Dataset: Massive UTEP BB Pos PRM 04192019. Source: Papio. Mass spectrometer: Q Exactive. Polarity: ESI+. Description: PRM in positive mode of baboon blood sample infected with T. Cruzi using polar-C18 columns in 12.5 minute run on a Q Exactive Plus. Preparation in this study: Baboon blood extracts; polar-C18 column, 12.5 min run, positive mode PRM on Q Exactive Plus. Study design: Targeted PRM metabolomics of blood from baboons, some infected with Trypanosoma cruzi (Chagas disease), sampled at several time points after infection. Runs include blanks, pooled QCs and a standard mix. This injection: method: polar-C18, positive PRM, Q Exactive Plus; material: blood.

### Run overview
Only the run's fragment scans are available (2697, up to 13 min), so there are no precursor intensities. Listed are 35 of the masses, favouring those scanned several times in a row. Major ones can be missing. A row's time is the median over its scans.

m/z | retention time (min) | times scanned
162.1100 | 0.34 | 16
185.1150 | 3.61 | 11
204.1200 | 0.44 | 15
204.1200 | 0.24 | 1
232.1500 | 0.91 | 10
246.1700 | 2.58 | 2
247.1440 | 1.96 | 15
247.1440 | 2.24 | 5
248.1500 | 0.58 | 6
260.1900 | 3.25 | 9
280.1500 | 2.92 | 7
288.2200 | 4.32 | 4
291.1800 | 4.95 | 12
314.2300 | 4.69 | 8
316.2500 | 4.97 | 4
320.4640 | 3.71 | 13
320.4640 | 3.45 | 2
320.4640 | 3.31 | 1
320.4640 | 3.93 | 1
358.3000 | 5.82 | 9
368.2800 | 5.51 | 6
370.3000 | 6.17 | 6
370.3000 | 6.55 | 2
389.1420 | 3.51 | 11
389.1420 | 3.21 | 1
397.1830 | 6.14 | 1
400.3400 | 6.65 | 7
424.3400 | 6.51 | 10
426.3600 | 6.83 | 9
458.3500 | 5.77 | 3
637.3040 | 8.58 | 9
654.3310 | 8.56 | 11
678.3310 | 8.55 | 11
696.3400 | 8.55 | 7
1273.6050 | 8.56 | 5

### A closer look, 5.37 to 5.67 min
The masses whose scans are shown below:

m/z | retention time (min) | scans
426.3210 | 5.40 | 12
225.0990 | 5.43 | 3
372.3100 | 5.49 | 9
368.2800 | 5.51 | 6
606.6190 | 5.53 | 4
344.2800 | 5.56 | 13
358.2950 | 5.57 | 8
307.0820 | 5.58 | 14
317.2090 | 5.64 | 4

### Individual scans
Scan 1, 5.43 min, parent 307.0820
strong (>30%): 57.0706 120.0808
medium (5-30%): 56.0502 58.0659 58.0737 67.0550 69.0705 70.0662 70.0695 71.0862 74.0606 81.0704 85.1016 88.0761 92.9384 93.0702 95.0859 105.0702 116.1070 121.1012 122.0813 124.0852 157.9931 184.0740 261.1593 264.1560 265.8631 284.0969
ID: Low-mass fragments fit 122.0813 C4H12NO3+, 121.1012 C9H13+, 105.0702 C8H9+, 95.0859 C7H11+, 93.0702 C7H9+, 88.0761 C4H10NO+, 85.1016 C6H13+, 81.0704 C6H9+, 74.0606 C3H8NO+, 71.0862 C5H11+, 70.0662 C4H8N+, 69.0705 C5H9+, 67.0550 C5H7+, 58.0659 C3H8N+, 57.0706 C4H9+, 56.0502 C3H6N+.

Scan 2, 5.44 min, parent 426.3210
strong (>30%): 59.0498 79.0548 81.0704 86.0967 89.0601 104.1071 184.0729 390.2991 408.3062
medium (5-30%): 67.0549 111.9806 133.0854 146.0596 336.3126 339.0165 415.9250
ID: Losses from the precursor: 2 H2O to 390.2991. Tentative formulas, best first: C24H44NO5+ 0.70. Assuming C24H44NO5+: fragment formulas: 390.2991 C24H40NO3+, 81.0704 C6H9+, 79.0548 C6H7+, 67.0549 C5H7+, 59.0498 C3H7O+.

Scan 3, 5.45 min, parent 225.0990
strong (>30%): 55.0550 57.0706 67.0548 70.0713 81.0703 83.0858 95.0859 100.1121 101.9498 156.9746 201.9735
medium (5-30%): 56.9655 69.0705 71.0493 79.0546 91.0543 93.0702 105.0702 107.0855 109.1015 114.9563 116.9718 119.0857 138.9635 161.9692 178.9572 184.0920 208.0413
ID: Low-mass fragments fit 119.0857 C9H11+, 109.1015 C8H13+, 105.0702 C8H9+, 100.1121 C6H14N+, 95.0859 C7H11+, 93.0702 C7H9+, 91.0543 C7H7+, 83.0858 C6H11+, 81.0703 C6H9+, 79.0546 C6H7+, 69.0705 C5H9+, 67.0548 C5H7+, 57.0706 C4H9+, 55.0550 C4H7+.

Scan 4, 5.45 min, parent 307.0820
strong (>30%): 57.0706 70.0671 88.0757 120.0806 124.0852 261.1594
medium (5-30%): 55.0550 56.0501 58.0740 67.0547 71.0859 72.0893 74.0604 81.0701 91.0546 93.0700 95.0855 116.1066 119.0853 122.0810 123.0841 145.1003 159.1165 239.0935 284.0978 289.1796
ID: Best ion formula, uncertain: C16H11N4O3+. The call may need more than this one scan.

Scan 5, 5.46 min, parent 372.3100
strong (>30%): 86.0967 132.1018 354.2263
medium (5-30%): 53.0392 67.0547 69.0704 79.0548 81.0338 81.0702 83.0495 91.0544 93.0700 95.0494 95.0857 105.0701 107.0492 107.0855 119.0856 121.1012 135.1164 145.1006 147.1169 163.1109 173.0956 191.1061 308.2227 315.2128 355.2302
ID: Best ion formula, uncertain: C21H42NO4+. A better scan would help confirm this. Confidence 0.85.
Peak formulas, by exact mass:
  191.1061: C12H15O2+
  173.0956: C12H13O+
  163.1109: C11H15O+
  147.1169: C11H15+
  145.1006: C11H13+
  135.1164: C10H15+
  132.1018: C6H14NO2+
  121.1012: C9H13+
  119.0856: C9H11+
  107.0855: C8H11+
  107.0492: C7H7O+
  105.0701: C8H9+
  95.0857: C7H11+
  95.0494: C6H7O+
  93.0700: C7H9+
  91.0544: C7H7+
  86.0967: C5H12N+
  83.0495: C5H7O+
  81.0702: C6H9+
  81.0338: C5H5O+
  79.0548: C6H7+
  69.0704: C5H9+
  67.0547: C5H7+
  53.0392: C4H5+

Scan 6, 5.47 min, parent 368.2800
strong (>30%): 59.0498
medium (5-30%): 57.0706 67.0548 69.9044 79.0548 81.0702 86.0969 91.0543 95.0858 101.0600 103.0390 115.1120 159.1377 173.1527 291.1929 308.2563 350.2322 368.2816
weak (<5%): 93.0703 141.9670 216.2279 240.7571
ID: Best ion formula, uncertain: C21H38NO4+. Confidence 0.87.
Peak formulas, by exact mass:
  368.2816: precursor
  308.2563: C19H34NO2+ loss of C2H4O2
  173.1527: C10H21O2+ loss of C11H17NO2
  159.1377: C9H19O2+
  115.1120: C7H15O+
  103.0390: C4H7O3+
  101.0600: C5H9O2+
  95.0858: C7H11+
  93.0703: C7H9+
  91.0543: C7H7+
  86.0969: C5H12N+
  81.0702: C6H9+
  79.0548: C6H7+
  67.0548: C5H7+
  59.0498: C3H7O+
  57.0706: C4H9+

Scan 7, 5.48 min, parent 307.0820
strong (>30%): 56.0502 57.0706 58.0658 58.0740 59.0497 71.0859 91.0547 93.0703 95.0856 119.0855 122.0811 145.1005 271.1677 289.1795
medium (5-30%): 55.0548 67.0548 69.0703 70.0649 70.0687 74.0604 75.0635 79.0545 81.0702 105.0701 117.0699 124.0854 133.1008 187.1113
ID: Low-mass fragments fit 122.0811 C4H12NO3+, 105.0701 C8H9+, 95.0856 C7H11+, 93.0703 C7H9+, 91.0547 C7H7+, 81.0702 C6H9+, 79.0545 C6H7+, 74.0604 C3H8NO+, 71.0859 C5H11+, 70.0649 C4H8N+, 69.0703 C5H9+, 67.0548 C5H7+, 59.0497 C3H7O+, 58.0658 C3H8N+, 57.0706 C4H9+, 56.0502 C3H6N+, 55.0548 C4H7+.

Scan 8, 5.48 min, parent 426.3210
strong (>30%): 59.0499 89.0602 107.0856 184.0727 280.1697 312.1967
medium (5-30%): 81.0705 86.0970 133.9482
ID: Low-mass fragments fit 107.0856 C8H11+, 89.0602 C4H9O2+, 86.0970 C5H12N+, 81.0705 C6H9+, 59.0499 C3H7O+.

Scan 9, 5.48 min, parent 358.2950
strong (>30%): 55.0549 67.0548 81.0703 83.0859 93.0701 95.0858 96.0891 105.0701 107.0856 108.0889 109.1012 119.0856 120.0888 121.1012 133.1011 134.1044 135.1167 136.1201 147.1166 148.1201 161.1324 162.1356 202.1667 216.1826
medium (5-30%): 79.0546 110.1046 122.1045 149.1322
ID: Best ion formula, uncertain: C20H40NO4+. A better scan would help confirm this. Confidence 0.74.
Peak formulas, by exact mass:
  161.1324: C12H17+
  149.1322: C11H17+
  147.1166: C11H15+
  135.1167: C10H15+
  133.1011: C10H13+
  121.1012: C9H13+
  119.0856: C9H11+
  109.1012: C8H13+
  107.0856: C8H11+
  105.0701: C8H9+
  95.0858: C7H11+
  93.0701: C7H9+
  83.0859: C6H11+
  81.0703: C6H9+
  79.0546: C6H7+
  67.0548: C5H7+
  55.0549: C4H7+

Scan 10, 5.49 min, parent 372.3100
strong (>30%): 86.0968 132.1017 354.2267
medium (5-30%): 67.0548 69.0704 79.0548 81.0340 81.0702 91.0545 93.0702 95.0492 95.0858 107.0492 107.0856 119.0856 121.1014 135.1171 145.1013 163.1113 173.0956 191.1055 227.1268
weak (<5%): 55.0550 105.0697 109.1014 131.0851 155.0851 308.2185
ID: Best ion formula, uncertain: C21H42NO4+. A better scan would help confirm this. Confidence 0.84.
Peak formulas, by exact mass:
  191.1055: C12H15O2+
  173.0956: C12H13O+
  163.1113: C11H15O+
  145.1013: C11H13+
  135.1171: C10H15+
  132.1017: C6H14NO2+
  121.1014: C9H13+
  119.0856: C9H11+
  107.0856: C8H11+
  107.0492: C7H7O+
  105.0697: C8H9+
  95.0858: C7H11+
  95.0492: C6H7O+
  93.0702: C7H9+
  91.0545: C7H7+
  86.0968: C5H12N+
  81.0702: C6H9+
  81.0340: C5H5O+
  79.0548: C6H7+
  69.0704: C5H9+
  67.0548: C5H7+
  55.0550: C4H7+

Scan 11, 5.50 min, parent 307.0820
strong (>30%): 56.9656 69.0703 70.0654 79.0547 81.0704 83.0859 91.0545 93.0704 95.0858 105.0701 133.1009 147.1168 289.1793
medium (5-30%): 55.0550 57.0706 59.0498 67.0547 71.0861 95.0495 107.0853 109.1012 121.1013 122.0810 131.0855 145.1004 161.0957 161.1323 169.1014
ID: Low-mass fragments fit 122.0810 C4H12NO3+, 121.1013 C9H13+, 105.0701 C8H9+, 95.0858 C7H11+, 93.0704 C7H9+, 91.0545 C7H7+, 83.0859 C6H11+, 81.0704 C6H9+, 79.0547 C6H7+, 71.0861 C5H11+, 70.0654 C4H8N+, 69.0703 C5H9+, 67.0547 C5H7+, 59.0498 C3H7O+, 57.0706 C4H9+, 55.0550 C4H7+.

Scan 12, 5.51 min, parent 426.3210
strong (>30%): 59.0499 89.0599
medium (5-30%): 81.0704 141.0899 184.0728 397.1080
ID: [M+NH4]+ of C24H40O5; probably cholic acid, CC(CCC(=O)O)C1CCC2C3C(O)CC4CC(O)CCC4(C)C3CC(O)C12C or a near isomer. Confidence 0.88. Class: Steroids and steroid derivatives. A better scan would help confirm this.
Peak formulas, by exact mass:
  141.0899: C8H13O2+
  81.0704: C6H9+
  59.0499: C3H7O+
Ranked candidates for C24H40O5 [M+NH4]+:
  cholic acid, CC(CCC(=O)O)C1CCC2C3C(O)CC4CC(O)CCC4(C)C3CC(O)C12C, p=0.40
  1,3,12-Trihydroxycholan-24-oic acid, CC(CCC(=O)O)C1CCC2C3CCC4CC(O)CC(O)C4(C)C3CC(O)C12C, p=0.06
  Cygnocholic acid, CC(CCC(=O)O)C1CC(O)C2C3C(O)CC4CC(O)CCC4(C)C3CCC12C, p=0.05
  CC(CCC(=O)O)C1C(O)CC2C3C(O)CC4CCCCC4(C)C3CC(O)C21C, p=0.05
  avicholic acid, CC(CCC(=O)O)C1C(O)CC2C3C(O)CC4CC(O)CCC4(C)C3CCC21C, p=0.05
  other, p=0.39

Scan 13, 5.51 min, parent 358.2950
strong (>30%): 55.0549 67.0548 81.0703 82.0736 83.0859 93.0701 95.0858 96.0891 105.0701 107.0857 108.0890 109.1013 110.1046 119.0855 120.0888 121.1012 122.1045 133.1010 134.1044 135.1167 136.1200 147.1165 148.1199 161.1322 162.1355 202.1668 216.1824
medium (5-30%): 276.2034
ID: Best ion formula, uncertain: C20H40NO4+. A better scan would help confirm this. Confidence 0.75.
Peak formulas, by exact mass:
  161.1322: C12H17+
  147.1165: C11H15+
  135.1167: C10H15+
  133.1010: C10H13+
  121.1012: C9H13+
  119.0855: C9H11+
  109.1013: C8H13+
  107.0857: C8H11+
  105.0701: C8H9+
  95.0858: C7H11+
  93.0701: C7H9+
  83.0859: C6H11+
  81.0703: C6H9+
  67.0548: C5H7+
  55.0549: C4H7+

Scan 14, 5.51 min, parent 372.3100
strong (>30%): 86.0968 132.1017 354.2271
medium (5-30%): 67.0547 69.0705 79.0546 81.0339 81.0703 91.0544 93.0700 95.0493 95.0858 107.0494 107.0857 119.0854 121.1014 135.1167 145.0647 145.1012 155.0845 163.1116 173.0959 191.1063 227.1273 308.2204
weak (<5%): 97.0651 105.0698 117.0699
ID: Best ion formula, uncertain: C21H42NO4+. A better scan would help confirm this. Confidence 0.85.
Peak formulas, by exact mass:
  191.1063: C12H15O2+
  173.0959: C12H13O+
  163.1116: C11H15O+
  155.0845: C12H11+
  145.1012: C11H13+
  145.0647: C10H9O+
  135.1167: C10H15+
  132.1017: C6H14NO2+
  121.1014: C9H13+
  119.0854: C9H11+
  117.0699: C9H9+
  107.0857: C8H11+
  107.0494: C7H7O+
  105.0698: C8H9+
  97.0651: C6H9O+
  95.0858: C7H11+
  95.0493: C6H7O+
  93.0700: C7H9+
  91.0544: C7H7+
  86.0968: C5H12N+
  81.0703: C6H9+
  81.0339: C5H5O+
  79.0546: C6H7+
  69.0705: C5H9+
  67.0547: C5H7+

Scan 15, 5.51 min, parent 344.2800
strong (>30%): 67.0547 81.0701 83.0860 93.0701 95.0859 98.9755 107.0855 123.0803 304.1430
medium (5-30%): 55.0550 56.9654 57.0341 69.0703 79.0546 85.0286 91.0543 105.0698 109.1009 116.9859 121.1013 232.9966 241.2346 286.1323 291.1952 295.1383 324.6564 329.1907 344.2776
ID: Composition C19H38NO4+; not identified further. Confidence 0.99.
Peak formulas, by exact mass:
  344.2776: precursor
  123.0803: C8H11O+
  121.1013: C9H13+
  109.1009: C8H13+
  107.0855: C8H11+
  105.0698: C8H9+
  95.0859: C7H11+
  93.0701: C7H9+
  91.0543: C7H7+
  85.0286: C4H5O2+
  83.0860: C6H11+
  81.0701: C6H9+
  79.0546: C6H7+
  69.0703: C5H9+
  67.0547: C5H7+
  57.0341: C3H5O+
  55.0550: C4H7+

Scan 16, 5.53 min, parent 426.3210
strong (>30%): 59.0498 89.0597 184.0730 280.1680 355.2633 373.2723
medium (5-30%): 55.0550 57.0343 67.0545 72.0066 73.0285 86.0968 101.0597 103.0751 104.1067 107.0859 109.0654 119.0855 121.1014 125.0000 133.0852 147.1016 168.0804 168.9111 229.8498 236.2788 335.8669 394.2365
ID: Tentative formulas, best first: C24H44NO5+ 0.68. Assuming C24H44NO5+: peaks explained: 373.2723 C24H37O3+, 355.2633 C24H35O2+, 168.0804 C12H10N+, 147.1016 C7H15O3+, 121.1014 C9H13+, 119.0855 C9H11+, 109.0654 C7H9O+, 107.0859 C8H11+, 103.0751 C5H11O2+, 101.0597 C5H9O2+, 73.0285 C3H5O2+, 67.0545 C5H7+, 59.0498 C3H7O+, 57.0343 C3H5O+, 55.0550 C4H7+.

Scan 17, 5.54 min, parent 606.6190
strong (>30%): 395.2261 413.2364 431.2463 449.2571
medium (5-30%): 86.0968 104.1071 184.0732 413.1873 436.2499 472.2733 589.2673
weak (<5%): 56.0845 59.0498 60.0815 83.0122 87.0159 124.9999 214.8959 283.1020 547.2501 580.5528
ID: Low-mass fragments fit 104.1071 C5H14NO+, 86.0968 C5H12N+.

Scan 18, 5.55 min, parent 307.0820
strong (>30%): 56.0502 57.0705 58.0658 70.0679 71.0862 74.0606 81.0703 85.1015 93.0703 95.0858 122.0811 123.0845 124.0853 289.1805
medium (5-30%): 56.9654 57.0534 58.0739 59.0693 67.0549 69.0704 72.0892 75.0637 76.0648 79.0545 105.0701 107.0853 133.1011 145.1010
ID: Best ion formula, uncertain: C16H11N4O3+. The call may need more than this one scan.

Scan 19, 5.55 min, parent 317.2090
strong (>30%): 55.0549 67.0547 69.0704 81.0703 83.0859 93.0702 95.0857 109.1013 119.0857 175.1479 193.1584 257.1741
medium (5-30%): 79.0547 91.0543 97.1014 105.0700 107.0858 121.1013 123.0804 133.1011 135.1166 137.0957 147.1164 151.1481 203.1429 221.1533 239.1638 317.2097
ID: Likely formula C20H28O3 ([M+H]+, ion C20H29O3+). A better scan would help confirm this. Confidence 0.76.
Peak formulas, by exact mass:
  317.2097: precursor
  239.1638: C14H23O3+ loss of C6H6
  221.1533: C14H21O2+ loss of C6H8O
  203.1429: C14H19O+ loss of C6H10O2
  193.1584: C13H21O+ loss of C7H8O2
  175.1479: C13H19+ loss of C7H10O3
  151.1481: C11H19+ loss of C9H10O3
  147.1164: C11H15+ loss of C9H14O3
  137.0957: C9H13O+ loss of C11H16O2
  135.1166: C10H15+ loss of C10H14O3
  133.1011: C10H13+ loss of C10H16O3
  123.0804: C8H11O+ loss of C12H18O2
  121.1013: C9H13+ loss of C11H16O3
  119.0857: C9H11+ loss of C11H18O3
  109.1013: C8H13+
  107.0858: C8H11+
  105.0700: C8H9+
  97.1014: C7H13+
  95.0857: C7H11+
  93.0702: C7H9+
  91.0543: C7H7+
  83.0859: C6H11+
  81.0703: C6H9+
  79.0547: C6H7+
  69.0704: C5H9+
  67.0547: C5H7+
  55.0549: C4H7+

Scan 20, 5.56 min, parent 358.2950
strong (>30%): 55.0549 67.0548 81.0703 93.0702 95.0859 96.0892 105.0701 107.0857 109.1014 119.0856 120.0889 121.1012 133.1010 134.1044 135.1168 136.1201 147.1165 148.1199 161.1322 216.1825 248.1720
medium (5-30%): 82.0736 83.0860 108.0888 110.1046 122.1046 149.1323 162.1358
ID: Best ion formula, uncertain: C20H40NO4+. A better scan would help confirm this. Confidence 0.75.
Peak formulas, by exact mass:
  161.1322: C12H17+
  149.1323: C11H17+
  147.1165: C11H15+
  135.1168: C10H15+
  133.1010: C10H13+
  121.1012: C9H13+
  119.0856: C9H11+
  109.1014: C8H13+
  107.0857: C8H11+
  105.0701: C8H9+
  95.0859: C7H11+
  93.0702: C7H9+
  83.0860: C6H11+
  81.0703: C6H9+
  67.0548: C5H7+
  55.0549: C4H7+

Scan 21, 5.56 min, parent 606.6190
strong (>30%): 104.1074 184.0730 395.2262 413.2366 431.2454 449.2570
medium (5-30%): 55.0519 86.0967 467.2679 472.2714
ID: Low-mass fragments fit 104.1074 C5H14NO+, 86.0967 C5H12N+.

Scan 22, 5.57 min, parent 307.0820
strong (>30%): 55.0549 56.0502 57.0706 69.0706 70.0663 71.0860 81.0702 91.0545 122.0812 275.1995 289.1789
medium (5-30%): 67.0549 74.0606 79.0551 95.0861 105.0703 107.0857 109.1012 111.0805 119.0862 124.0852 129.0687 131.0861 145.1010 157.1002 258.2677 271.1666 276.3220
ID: Best ion formula, uncertain: C16H11N4O3+. The call may need more than this one scan.

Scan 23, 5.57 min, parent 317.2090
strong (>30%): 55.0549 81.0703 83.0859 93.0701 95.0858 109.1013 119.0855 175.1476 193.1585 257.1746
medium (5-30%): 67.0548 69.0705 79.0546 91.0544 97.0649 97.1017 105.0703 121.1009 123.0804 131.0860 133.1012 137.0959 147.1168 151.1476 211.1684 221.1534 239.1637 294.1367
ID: Likely formula C20H28O3 ([M+H]+, ion C20H29O3+). A better scan would help confirm this. Confidence 0.74.
Peak formulas, by exact mass:
  239.1637: C14H23O3+ loss of C6H6
  221.1534: C14H21O2+ loss of C6H8O
  211.1684: C13H23O2+ loss of C7H6O
  193.1585: C13H21O+ loss of C7H8O2
  175.1476: C13H19+ loss of C7H10O3
  151.1476: C11H19+ loss of C9H10O3
  147.1168: C11H15+ loss of C9H14O3
  137.0959: C9H13O+ loss of C11H16O2
  133.1012: C10H13+ loss of C10H16O3
  131.0860: C10H11+ loss of C10H18O3
  123.0804: C8H11O+ loss of C12H18O2
  121.1009: C9H13+ loss of C11H16O3
  119.0855: C9H11+ loss of C11H18O3
  109.1013: C8H13+
  105.0703: C8H9+
  97.1017: C7H13+
  97.0649: C6H9O+
  95.0858: C7H11+
  93.0701: C7H9+
  91.0544: C7H7+
  83.0859: C6H11+
  81.0703: C6H9+
  79.0546: C6H7+
  69.0705: C5H9+
  67.0548: C5H7+
  55.0549: C4H7+

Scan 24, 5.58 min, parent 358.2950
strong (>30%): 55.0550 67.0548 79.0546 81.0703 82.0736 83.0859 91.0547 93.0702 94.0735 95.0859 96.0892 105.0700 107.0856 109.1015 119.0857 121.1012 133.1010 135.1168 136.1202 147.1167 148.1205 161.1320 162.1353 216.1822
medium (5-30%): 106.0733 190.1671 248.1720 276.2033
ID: Best ion formula, uncertain: C20H40NO4+. A better scan would help confirm this. Confidence 0.75.
Peak formulas, by exact mass:
  161.1320: C12H17+
  147.1167: C11H15+
  135.1168: C10H15+
  133.1010: C10H13+
  121.1012: C9H13+
  119.0857: C9H11+
  109.1015: C8H13+
  107.0856: C8H11+
  105.0700: C8H9+
  95.0859: C7H11+
  93.0702: C7H9+
  91.0547: C7H7+
  83.0859: C6H11+
  81.0703: C6H9+
  79.0546: C6H7+
  67.0548: C5H7+
  55.0550: C4H7+

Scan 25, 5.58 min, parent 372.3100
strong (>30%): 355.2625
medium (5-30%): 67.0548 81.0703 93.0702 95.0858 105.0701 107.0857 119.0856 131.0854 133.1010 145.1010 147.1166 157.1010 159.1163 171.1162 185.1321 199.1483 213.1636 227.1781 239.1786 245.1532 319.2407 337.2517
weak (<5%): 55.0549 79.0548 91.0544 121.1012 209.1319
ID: Best ion formula, uncertain: C21H42NO4+. A better scan would help confirm this. Much of the strong signal is not assigned to this ion.

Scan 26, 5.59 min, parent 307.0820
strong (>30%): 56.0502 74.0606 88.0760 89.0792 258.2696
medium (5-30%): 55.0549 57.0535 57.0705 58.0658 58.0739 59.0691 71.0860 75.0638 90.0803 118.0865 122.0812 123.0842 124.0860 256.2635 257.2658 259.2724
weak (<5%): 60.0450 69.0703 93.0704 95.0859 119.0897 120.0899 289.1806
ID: Low-mass fragments fit 122.0812 C4H12NO3+, 118.0865 C5H12NO2+, 88.0760 C4H10NO+, 74.0606 C3H8NO+, 71.0860 C5H11+, 58.0658 C3H8N+, 57.0705 C4H9+, 56.0502 C3H6N+, 55.0549 C4H7+.

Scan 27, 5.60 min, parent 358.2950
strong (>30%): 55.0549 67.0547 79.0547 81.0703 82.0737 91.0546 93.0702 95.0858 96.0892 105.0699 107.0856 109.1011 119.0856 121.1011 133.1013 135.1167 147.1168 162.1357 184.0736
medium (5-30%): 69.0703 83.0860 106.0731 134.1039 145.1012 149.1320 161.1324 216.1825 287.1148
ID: Tentative formulas, best first: C20H40NO4+ 0.57. Assuming C20H40NO4+: assigned ions: 161.1324 C12H17+, 149.1320 C11H17+, 147.1168 C11H15+, 145.1012 C11H13+, 135.1167 C10H15+, 133.1013 C10H13+, 121.1011 C9H13+, 119.0856 C9H11+, 109.1011 C8H13+, 107.0856 C8H11+, 105.0699 C8H9+, 95.0858 C7H11+, 93.0702 C7H9+, 91.0546 C7H7+, 83.0860 C6H11+, 81.0703 C6H9+, 79.0547 C6H7+, 69.0703 C5H9+, 67.0547 C5H7+, 55.0549 C4H7+.

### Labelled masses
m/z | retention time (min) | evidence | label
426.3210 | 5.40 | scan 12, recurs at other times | likely cholic acid or an isomer, C24H40O5 [M+NH4]+ (perhaps background, or a peak's tail)
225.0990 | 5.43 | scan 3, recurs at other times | not assigned (perhaps background, or a peak's tail)
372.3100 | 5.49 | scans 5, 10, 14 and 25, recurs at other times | tentatively C21H42NO4+ (perhaps background, or a peak's tail)
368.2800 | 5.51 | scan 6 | tentatively C21H38NO4+
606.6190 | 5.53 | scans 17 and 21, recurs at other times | not assigned (perhaps background, or a peak's tail)
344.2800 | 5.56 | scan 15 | C19H38NO4+
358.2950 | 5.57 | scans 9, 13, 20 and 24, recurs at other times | tentatively C20H40NO4+ (perhaps background, or a peak's tail)
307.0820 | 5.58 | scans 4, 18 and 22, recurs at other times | tentatively C16H11N4O3+ (perhaps background, or a peak's tail)
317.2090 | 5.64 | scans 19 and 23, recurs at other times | probably C20H28O3 [M+H]+ (perhaps background, or a peak's tail)